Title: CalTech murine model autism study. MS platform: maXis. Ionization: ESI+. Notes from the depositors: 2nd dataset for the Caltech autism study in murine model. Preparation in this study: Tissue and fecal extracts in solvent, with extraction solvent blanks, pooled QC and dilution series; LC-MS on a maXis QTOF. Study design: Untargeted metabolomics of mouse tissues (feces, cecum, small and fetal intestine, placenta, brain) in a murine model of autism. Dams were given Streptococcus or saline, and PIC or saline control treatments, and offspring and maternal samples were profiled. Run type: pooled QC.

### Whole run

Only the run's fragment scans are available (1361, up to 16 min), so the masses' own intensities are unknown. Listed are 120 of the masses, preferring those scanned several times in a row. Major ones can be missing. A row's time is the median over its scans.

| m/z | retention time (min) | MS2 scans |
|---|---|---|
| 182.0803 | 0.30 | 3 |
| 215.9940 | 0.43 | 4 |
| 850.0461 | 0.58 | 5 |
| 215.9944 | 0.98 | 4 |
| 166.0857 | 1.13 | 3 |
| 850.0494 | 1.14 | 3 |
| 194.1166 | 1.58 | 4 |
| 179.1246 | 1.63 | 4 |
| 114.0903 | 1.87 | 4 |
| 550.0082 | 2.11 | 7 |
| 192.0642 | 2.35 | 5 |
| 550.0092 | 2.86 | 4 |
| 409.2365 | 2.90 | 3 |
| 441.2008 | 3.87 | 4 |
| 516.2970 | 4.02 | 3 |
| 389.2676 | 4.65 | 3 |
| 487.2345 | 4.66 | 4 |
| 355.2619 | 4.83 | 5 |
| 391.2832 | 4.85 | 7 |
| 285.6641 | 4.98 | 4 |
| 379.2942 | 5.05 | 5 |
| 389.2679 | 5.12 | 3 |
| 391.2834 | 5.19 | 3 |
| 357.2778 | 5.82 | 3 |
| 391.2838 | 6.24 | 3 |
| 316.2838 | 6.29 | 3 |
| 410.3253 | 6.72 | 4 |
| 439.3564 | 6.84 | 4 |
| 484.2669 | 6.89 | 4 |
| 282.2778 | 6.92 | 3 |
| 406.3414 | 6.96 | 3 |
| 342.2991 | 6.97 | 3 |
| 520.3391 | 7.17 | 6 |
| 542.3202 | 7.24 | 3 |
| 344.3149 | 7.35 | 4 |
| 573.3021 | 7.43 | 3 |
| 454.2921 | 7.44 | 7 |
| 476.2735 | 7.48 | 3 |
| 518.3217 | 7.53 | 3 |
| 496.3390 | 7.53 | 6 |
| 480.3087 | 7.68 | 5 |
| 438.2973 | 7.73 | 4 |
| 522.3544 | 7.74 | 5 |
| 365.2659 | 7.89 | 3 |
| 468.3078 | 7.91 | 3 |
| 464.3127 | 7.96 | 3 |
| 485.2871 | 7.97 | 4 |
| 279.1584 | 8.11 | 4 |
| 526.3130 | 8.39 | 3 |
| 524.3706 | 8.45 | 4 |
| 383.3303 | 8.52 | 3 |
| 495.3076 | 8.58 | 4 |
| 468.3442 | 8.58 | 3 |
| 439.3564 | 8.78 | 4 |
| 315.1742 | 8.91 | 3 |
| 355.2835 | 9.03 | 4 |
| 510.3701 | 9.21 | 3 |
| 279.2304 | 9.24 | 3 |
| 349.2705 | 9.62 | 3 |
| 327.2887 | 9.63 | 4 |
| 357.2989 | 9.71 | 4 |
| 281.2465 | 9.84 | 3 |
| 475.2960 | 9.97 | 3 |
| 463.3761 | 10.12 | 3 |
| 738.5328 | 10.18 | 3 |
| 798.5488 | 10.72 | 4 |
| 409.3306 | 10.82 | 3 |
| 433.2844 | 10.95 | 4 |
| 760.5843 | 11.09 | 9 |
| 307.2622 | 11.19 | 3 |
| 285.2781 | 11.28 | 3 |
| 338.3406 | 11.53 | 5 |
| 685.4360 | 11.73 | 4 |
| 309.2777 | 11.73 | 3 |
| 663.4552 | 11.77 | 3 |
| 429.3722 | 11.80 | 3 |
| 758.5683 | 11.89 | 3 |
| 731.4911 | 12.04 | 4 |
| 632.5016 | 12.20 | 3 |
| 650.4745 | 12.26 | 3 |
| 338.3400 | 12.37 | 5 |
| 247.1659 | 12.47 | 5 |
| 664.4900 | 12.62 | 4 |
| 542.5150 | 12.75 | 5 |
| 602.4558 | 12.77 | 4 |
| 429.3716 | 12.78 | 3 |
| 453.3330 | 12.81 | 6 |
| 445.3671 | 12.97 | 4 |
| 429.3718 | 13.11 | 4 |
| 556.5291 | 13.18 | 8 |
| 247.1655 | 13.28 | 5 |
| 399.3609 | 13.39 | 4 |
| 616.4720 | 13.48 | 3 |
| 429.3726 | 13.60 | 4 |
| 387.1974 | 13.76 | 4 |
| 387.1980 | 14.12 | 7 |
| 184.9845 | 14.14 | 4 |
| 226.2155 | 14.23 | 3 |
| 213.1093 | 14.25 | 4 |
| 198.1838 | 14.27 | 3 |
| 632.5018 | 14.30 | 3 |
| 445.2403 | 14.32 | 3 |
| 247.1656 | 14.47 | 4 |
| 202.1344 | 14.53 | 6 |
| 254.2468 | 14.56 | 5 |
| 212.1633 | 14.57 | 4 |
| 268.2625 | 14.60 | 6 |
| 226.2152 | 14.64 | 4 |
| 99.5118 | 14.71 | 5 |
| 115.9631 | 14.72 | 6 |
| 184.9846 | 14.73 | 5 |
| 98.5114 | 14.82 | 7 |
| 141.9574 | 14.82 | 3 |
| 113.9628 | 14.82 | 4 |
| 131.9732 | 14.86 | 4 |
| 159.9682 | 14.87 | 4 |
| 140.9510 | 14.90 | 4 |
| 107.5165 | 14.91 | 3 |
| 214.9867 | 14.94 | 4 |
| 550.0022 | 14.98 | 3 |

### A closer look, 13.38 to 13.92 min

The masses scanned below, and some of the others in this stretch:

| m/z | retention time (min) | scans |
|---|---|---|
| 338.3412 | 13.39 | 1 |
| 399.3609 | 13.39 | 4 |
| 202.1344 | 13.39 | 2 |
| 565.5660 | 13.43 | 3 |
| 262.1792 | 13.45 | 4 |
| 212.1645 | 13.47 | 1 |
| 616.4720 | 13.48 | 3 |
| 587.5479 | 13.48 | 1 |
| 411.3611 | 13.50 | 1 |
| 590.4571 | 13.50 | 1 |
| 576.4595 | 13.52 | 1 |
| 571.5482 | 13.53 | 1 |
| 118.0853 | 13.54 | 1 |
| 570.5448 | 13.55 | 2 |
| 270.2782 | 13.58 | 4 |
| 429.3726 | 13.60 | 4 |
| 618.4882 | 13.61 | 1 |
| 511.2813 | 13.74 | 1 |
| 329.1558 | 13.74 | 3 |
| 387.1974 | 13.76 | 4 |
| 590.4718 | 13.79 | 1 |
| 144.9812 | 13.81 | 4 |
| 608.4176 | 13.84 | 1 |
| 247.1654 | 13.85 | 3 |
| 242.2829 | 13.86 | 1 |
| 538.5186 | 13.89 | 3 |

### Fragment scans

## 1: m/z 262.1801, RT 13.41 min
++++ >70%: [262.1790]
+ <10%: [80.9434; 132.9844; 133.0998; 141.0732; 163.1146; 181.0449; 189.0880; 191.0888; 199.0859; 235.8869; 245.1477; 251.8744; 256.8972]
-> Composition C16H24NO2+; not identified further. This scan alone may not settle the call.

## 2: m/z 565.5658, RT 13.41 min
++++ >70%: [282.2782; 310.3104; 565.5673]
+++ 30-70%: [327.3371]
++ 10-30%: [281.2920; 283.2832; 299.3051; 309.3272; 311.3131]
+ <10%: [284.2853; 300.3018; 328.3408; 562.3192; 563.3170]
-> [M+H]+ of C36H72N2O2; a weak lead is N-[2-(hexadecanoylamino)ethyl]octadecanamide, CCCCCCCCCCCCCCCCCC(=O)NCCNC(=O)CCCCCCCCCCCCCCC or something close to it. Confidence 0.54.
Assigned peaks:
282.2782 = C18H36NO+
299.3051 = C18H39N2O+
309.3272 = C20H41N2+
310.3104 = C20H40NO+
327.3371 = C20H43N2O+
565.5673 = C36H73N2O2+ precursor

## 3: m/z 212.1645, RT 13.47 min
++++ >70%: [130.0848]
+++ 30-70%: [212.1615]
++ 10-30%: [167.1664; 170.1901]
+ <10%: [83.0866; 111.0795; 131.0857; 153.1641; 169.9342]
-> C12H22NO2+; most likely C12H21NO2 as [M+H]+. No structure assigned. Confidence 0.85.
Possible structures for C12H21NO2 [M+H]+ (probability):
1-(cyclohexylamino)cyclopentane-1-carboxylic acid, O=C(O)C1(NC2CCCCC2)CCCC1 0.15
cyclohexyl piperidine-2-carboxylate, O=C(OC1CCCCC1)C1CCCCN1 0.04
cyclohexyl piperidine-1-carboxylate, O=C(OC1CCCCC1)N1CCCCC1 0.04
not listed 0.77
Assigned peaks:
83.0866 = C6H11+ (C6H11NO2 lost)
111.0795 = C7H11O+ (C5H11NO lost)
130.0848 = C6H12NO2+ (C6H10 lost)
153.1641 = C11H21+ (CHNO2 lost)
212.1615 = C12H22NO2+ precursor

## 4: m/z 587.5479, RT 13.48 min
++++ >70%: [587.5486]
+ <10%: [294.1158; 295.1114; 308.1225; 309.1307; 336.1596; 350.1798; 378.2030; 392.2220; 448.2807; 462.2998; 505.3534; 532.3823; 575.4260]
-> Comes out with scan 2, and the two masses fit one molecule, C36H72N2O2, as [M+H]+ there and [M+Na]+ here. The ion is then C36H72N2NaO2+.

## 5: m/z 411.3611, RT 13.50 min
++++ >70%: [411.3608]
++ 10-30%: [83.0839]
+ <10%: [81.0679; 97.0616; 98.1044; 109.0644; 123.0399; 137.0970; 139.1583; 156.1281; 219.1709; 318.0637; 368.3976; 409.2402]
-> Tentative composition C29H47O+. Another ion of the same compound would help confirm this.

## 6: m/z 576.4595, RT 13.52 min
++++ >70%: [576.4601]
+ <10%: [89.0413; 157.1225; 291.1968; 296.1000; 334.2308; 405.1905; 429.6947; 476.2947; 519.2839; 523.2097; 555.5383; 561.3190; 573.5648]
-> Composition C33H63NNaO5+; not identified further. Another ion of the same compound would help confirm this.

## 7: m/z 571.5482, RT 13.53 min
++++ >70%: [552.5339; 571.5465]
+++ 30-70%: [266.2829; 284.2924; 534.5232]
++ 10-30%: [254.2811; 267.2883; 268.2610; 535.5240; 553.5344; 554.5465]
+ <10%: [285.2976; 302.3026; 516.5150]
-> Tentative composition C35H72NO4+. The selected precursor is its M+1 isotope peak. Confidence 0.68.

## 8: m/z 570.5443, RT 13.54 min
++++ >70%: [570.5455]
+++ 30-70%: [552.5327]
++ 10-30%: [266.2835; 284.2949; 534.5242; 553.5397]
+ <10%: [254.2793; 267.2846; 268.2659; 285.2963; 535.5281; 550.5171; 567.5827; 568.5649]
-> A weak lead: Cer 35:0;O3, C35H71NO4, [M+H]+. Confidence 0.50.
Assigned peaks:
266.2835 = C18H36N+
284.2949 = C18H38NO+
534.5242 = C35H68NO2+ (2 H2O lost)
552.5327 = C35H70NO3+ (H2O lost)
570.5455 = C35H72NO4+ precursor

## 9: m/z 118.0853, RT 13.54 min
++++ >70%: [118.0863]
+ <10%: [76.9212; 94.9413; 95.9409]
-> Composition C5H12NO2+; not identified further. This scan alone may not settle the call.

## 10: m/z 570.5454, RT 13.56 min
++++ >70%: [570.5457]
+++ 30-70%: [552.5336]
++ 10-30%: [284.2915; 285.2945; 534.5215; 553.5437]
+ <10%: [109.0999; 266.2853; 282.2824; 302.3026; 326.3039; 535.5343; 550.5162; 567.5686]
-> [M+H]+ of Cer 35:0;O3, C35H71NO4. Confidence 0.95.
Assigned peaks:
109.0999 = C8H13+
266.2853 = C18H36N+
302.3026 = C18H40NO2+
326.3039 = C20H40NO2+
534.5215 = C35H68NO2+ (2 H2O lost)
552.5336 = C35H70NO3+ (H2O lost)
570.5457 = C35H72NO4+ precursor

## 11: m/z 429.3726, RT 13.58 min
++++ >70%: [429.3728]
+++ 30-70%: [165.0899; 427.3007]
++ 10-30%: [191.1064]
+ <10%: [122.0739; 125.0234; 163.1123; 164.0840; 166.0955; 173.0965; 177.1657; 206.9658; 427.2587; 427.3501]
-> Composition C29H49O2+; not identified further. Confidence 0.99.
Assigned peaks:
163.1123 = C11H15O+
165.0899 = C10H13O2+
173.0965 = C12H13O+
191.1064 = C12H15O2+
429.3728 = C29H49O2+ precursor

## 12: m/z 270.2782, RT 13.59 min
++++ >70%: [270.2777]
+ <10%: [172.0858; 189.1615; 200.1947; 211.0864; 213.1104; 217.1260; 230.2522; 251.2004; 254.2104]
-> Tentative composition C17H36NO+. This scan alone may not settle the call.

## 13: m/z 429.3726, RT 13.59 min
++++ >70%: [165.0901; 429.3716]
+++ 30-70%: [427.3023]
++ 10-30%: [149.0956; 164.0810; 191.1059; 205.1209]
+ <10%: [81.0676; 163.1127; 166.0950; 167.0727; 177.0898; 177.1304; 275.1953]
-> Composition C29H49O2+; not identified further. Confidence 0.99.
Assigned peaks:
149.0956 = C10H13O+
163.1127 = C11H15O+
165.0901 = C10H13O2+
177.0898 = C11H13O2+
191.1059 = C12H15O2+
205.1209 = C13H17O2+
429.3716 = C29H49O2+ precursor

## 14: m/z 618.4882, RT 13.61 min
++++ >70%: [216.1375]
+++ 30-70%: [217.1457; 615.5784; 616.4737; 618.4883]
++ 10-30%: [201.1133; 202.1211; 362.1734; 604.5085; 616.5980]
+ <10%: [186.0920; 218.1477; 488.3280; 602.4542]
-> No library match. Tentative formulas, best first: C41H64NO3+ 0.22; C34H69NO6P+ 0.12.

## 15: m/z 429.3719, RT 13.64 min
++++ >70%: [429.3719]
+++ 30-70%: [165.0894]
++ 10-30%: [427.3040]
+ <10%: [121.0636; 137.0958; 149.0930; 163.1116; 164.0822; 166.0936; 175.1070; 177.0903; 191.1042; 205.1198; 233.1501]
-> C29H49O2+; most likely C29H48O2 as [M+H]+. No structure assigned. Confidence 0.71.
Assigned peaks:
121.0636 = C8H9O+
137.0958 = C9H13O+
163.1116 = C11H15O+
165.0894 = C10H13O2+
177.0903 = C11H13O2+
429.3719 = C29H49O2+ precursor

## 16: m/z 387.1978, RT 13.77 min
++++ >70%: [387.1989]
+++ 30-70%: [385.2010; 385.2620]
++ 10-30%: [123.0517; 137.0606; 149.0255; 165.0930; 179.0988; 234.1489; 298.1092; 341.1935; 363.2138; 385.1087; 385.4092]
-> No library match. No formula scored well. Losses from the precursor: CH2O2 to 341.1935. By mass alone: 137.0606 C8H9O2+.

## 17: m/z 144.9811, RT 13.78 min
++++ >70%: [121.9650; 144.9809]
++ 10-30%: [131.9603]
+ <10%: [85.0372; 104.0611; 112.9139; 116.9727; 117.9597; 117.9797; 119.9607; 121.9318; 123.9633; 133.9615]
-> Reads as inorganic or metal-containing ion. Confidence 0.80.

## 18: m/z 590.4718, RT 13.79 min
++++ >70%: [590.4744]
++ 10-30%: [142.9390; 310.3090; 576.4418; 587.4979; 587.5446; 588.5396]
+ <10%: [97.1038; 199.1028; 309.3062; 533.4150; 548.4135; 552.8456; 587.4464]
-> Tentative composition C34H65NNaO5+. Another ion of the same compound would help confirm this.

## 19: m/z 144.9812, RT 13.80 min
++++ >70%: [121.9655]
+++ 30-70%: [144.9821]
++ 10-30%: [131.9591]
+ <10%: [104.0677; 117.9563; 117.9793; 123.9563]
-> Reads as inorganic or metal-containing ion. Confidence 0.80.

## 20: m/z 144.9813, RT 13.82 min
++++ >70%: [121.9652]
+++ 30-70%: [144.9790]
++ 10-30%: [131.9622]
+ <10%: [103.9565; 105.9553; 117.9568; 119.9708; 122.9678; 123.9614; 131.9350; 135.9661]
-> Reads as inorganic or metal-containing ion. Confidence 0.80.

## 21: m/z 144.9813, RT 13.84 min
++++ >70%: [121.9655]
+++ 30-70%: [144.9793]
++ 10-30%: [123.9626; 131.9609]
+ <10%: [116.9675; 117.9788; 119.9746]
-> Reads as inorganic or metal-containing ion. Confidence 0.80.

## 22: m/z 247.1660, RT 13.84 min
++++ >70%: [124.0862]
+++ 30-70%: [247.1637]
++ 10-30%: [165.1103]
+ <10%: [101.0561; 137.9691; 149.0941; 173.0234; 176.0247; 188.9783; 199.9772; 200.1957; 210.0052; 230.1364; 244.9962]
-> Tentative composition C12H19N6+. This scan alone may not settle the call. Confidence 0.90.
Assigned peaks:
124.0862 = C6H10N3+ (C6H9N3 lost)
247.1637 = C12H19N6+ precursor

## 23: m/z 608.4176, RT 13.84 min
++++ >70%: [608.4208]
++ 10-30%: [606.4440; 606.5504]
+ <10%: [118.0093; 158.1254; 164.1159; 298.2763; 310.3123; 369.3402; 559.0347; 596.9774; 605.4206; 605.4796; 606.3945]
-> Tentative composition C36H60NNaO3P+. Another ion of the same compound would help confirm this.

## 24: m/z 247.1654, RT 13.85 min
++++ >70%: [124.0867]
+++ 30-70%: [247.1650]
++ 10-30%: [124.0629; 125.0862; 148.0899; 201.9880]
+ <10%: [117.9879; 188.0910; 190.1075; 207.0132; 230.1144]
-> Tentative composition C12H19N6+. This scan alone may not settle the call. Confidence 0.89.
Assigned peaks:
124.0867 = C6H10N3+ (C6H9N3 lost)
190.1075 = C9H12N5+ (C3H7N lost)
247.1650 = C12H19N6+ precursor

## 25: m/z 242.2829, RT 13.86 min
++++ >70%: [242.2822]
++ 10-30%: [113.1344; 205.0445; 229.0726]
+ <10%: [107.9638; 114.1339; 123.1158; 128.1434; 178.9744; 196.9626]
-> Tentative composition C16H36N+. This scan alone may not settle the call.

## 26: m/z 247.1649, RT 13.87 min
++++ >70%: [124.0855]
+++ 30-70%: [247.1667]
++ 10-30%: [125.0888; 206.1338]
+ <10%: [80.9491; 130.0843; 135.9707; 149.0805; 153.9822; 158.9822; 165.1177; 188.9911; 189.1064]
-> Tentative composition C12H19N6+. This scan alone may not settle the call. Confidence 0.87.
Assigned peaks:
124.0855 = C6H10N3+ (C6H9N3 lost)
247.1667 = C12H19N6+ precursor

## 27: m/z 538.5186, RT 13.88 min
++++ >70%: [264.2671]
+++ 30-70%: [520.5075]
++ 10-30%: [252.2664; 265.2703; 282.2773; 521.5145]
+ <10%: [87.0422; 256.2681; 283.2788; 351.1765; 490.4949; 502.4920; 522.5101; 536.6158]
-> Cer 18:1;O2/16:0, C34H67NO3, [M+H]+; ceramide by its class-specific fragments.
Assigned peaks:
252.2664 = C17H34N+
264.2671 = C18H34N+
282.2773 = C18H36NO+
520.5075 = C34H66NO2+ (H2O lost)

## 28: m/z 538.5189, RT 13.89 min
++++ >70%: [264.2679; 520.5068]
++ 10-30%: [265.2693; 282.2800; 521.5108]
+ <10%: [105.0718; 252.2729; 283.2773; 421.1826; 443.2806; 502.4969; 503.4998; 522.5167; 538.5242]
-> Fragments are those of a ceramide. Mass fits Cer 18:1;O2/16:0, C34H67NO3, as [M+H]+.
Assigned peaks:
264.2679 = C18H34N+
282.2800 = C18H36NO+
502.4969 = C34H64NO+ (2 H2O lost)
520.5068 = C34H66NO2+ (H2O lost)
538.5242 = C34H68NO3+ precursor

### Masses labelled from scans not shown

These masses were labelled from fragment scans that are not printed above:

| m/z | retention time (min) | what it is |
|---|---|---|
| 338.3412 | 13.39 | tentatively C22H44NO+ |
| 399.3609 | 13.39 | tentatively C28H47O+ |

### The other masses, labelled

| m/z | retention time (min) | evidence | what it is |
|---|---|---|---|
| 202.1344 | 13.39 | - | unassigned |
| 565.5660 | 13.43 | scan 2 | tentatively N-[2-(hexadecanoylamino)ethyl]octadecanamide or an isomer, C36H72N2O2 [M+H]+, usually a lab contaminant |
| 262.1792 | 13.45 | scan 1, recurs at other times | probably C16H24NO2+ (perhaps background, or a peak's tail) |
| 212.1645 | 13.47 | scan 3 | probably C12H21NO2 [M+H]+ |
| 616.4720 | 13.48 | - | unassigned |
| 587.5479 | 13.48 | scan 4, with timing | probably [M+Na]+ of the molecule that gives 565.5660 (tentatively N-[2-(hexadecanoylamino)ethyl]octadecanamide or an isomer), usually a lab contaminant |
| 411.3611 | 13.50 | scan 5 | tentatively C29H47O+ |
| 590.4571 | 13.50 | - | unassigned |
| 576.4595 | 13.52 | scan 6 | probably C33H63NNaO5+ |
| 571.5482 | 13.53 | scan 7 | perhaps an isotope peak of C35H72NO4+ |
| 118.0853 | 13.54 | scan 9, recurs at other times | probably C5H12NO2+ (perhaps background, or a peak's tail) |
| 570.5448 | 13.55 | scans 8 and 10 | Cer 35:0;O3, C35H71NO4 [M+H]+ |
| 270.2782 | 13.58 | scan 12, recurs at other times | tentatively C17H36NO+ (perhaps background, or a peak's tail) |
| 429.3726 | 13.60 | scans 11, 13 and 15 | probably C29H48O2 [M+H]+ |
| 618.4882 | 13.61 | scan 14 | unassigned |
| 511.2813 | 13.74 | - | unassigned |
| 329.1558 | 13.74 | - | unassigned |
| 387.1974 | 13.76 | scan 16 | unassigned |
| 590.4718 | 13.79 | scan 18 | tentatively C34H65NNaO5+ |
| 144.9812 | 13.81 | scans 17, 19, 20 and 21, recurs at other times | probably an inorganic or metal-containing ion (perhaps background, or a peak's tail) |
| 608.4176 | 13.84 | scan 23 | tentatively C36H60NNaO3P+ |
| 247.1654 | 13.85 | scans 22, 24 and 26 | tentatively C12H19N6+ |
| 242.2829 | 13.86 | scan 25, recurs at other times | tentatively C16H36N+ (perhaps background, or a peak's tail) |
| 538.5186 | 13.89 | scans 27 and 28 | Cer 18:1;O2/16:0, C34H67NO3 [M+H]+ |

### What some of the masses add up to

- At 13.43 min, 2 masses probably come from one molecule, tentatively N-[2-(hexadecanoylamino)ethyl]octadecanamide or an isomer (C36H72N2O2), usually a lab contaminant: 565.5660 [M+H]+ and 587.5479 [M+Na]+.